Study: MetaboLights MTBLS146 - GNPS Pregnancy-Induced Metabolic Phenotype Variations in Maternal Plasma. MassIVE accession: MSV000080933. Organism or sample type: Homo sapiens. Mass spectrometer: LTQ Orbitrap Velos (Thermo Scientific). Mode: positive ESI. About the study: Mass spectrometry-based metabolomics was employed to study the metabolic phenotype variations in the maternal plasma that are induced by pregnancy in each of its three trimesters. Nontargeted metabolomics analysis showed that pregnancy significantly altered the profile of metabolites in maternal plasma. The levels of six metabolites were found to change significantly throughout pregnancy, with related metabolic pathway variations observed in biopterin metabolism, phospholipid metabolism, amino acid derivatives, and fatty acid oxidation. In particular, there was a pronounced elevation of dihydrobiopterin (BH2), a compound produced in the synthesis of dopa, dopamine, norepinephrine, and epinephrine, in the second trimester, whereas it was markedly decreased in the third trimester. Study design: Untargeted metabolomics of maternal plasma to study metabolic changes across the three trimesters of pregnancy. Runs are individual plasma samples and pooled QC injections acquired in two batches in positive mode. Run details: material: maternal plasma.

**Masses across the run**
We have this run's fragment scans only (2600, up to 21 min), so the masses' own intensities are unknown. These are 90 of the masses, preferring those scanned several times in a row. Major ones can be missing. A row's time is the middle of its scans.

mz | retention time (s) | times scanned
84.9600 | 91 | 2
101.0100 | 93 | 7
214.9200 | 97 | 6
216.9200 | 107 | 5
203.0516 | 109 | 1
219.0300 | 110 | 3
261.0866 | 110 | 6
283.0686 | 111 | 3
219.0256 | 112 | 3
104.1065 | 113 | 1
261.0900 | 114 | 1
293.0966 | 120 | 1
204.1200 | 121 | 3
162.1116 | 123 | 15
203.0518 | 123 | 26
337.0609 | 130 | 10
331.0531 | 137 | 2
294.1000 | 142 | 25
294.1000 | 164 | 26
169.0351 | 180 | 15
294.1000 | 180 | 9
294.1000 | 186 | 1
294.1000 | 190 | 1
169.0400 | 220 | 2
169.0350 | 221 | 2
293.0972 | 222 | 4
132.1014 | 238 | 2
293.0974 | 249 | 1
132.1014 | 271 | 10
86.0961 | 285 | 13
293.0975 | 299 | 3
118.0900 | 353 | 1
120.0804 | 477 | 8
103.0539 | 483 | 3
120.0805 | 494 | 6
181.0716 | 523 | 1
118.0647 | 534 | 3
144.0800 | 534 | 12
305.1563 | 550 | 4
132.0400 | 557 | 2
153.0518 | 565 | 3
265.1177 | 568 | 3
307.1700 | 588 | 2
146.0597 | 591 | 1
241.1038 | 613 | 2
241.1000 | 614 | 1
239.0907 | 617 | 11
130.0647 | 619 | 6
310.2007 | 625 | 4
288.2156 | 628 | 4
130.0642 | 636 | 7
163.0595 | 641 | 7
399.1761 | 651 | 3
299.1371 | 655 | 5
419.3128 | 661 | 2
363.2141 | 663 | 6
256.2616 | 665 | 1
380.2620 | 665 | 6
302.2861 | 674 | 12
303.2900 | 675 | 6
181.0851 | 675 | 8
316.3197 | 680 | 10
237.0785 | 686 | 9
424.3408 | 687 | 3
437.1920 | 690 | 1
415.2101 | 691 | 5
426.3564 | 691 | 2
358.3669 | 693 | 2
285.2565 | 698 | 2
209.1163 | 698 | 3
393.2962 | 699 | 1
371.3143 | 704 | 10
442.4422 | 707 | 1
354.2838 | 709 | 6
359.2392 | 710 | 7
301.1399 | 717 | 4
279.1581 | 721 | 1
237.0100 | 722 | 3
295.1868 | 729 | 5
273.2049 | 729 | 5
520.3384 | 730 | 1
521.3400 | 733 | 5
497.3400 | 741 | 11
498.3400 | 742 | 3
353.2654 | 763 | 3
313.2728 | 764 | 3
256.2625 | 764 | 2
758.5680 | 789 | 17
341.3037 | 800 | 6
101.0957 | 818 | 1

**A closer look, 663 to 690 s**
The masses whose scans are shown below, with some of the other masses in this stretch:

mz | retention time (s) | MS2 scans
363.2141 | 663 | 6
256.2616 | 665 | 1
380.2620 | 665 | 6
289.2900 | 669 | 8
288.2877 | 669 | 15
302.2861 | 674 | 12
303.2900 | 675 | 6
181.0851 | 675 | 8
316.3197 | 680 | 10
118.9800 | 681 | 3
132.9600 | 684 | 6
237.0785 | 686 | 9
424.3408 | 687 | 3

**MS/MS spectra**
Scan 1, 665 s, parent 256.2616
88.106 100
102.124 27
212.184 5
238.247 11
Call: Best ion formula, uncertain: C16H34NO+. A better scan would help confirm this. Some main peaks are unassigned, so the spectrum may be mixed.

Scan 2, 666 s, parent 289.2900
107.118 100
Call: Best ion formula, uncertain: C17H38NO2+. What was isolated is the M+1 isotope of that ion.

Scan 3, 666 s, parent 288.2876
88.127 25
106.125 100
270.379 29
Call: Best ion formula, uncertain: C17H38NO2+. A better scan would help confirm this. Some main peaks are unassigned, so the spectrum may be mixed.

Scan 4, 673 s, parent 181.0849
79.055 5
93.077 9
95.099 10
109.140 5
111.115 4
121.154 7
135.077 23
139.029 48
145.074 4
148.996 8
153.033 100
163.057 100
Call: Best ion formula, uncertain: C10H13O3+. A better scan would help confirm this. Some main peaks are unassigned, so the spectrum may be mixed.

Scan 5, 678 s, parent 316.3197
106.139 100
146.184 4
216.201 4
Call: Best ion formula, uncertain: C19H42NO2+. A better scan would help confirm this. Some main peaks are unassigned, so the spectrum may be mixed.

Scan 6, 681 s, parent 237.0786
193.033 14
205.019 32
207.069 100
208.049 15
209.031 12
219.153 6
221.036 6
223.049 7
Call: Reads as siloxane background ion. A better scan would help confirm this.

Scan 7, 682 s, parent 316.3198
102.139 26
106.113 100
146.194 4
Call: Best ion formula, uncertain: C19H42NO2+. A better scan would help confirm this. Some main peaks are unassigned, so the spectrum may be mixed.

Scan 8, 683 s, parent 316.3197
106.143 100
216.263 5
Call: Best ion formula, uncertain: C19H42NO2+. A better scan would help confirm this. Some main peaks are unassigned, so the spectrum may be mixed.

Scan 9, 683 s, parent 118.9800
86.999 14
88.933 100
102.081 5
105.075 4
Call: Reads as inorganic or metal-containing ion. A better scan would help confirm this.

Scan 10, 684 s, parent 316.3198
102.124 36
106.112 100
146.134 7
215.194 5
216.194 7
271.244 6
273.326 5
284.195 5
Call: Best ion formula, uncertain: C19H42NO2+. A better scan would help confirm this. Some main peaks are unassigned, so the spectrum may be mixed.

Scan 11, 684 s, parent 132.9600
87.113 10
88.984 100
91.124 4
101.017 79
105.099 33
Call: Reads as inorganic or metal-containing ion. A better scan would help confirm this.

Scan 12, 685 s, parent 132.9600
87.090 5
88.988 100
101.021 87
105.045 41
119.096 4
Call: Reads as inorganic or metal-containing ion. A better scan would help confirm this.

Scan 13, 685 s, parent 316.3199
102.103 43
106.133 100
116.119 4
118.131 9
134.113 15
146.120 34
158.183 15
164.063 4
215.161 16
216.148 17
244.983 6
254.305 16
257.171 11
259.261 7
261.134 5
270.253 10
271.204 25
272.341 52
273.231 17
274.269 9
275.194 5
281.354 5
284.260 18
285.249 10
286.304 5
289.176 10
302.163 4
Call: Best ion formula, uncertain: C19H42NO2+. A better scan would help confirm this. Some main peaks are unassigned, so the spectrum may be mixed.

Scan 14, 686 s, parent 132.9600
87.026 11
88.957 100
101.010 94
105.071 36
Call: Reads as inorganic or metal-containing ion. A better scan would help confirm this.

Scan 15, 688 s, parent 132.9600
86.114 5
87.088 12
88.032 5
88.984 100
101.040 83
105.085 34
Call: Reads as inorganic or metal-containing ion. A better scan would help confirm this.

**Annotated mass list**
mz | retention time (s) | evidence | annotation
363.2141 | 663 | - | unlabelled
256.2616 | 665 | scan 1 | tentatively C16H34NO+ (the spectrum may be mixed)
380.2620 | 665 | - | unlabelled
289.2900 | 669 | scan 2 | perhaps an isotope peak of C17H38NO2+
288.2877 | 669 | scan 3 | tentatively C17H38NO2+ (the spectrum may be mixed)
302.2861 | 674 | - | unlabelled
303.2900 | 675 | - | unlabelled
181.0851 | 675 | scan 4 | tentatively C10H13O3+ (the spectrum may be mixed)
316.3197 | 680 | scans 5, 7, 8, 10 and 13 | tentatively C19H42NO2+ (the spectrum may be mixed)
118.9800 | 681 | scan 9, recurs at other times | probably an inorganic or metal-containing ion (perhaps background, or a peak's tail)
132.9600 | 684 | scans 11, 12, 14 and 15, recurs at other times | probably an inorganic or metal-containing ion (perhaps background, or a peak's tail)
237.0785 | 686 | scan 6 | probably a siloxane background ion
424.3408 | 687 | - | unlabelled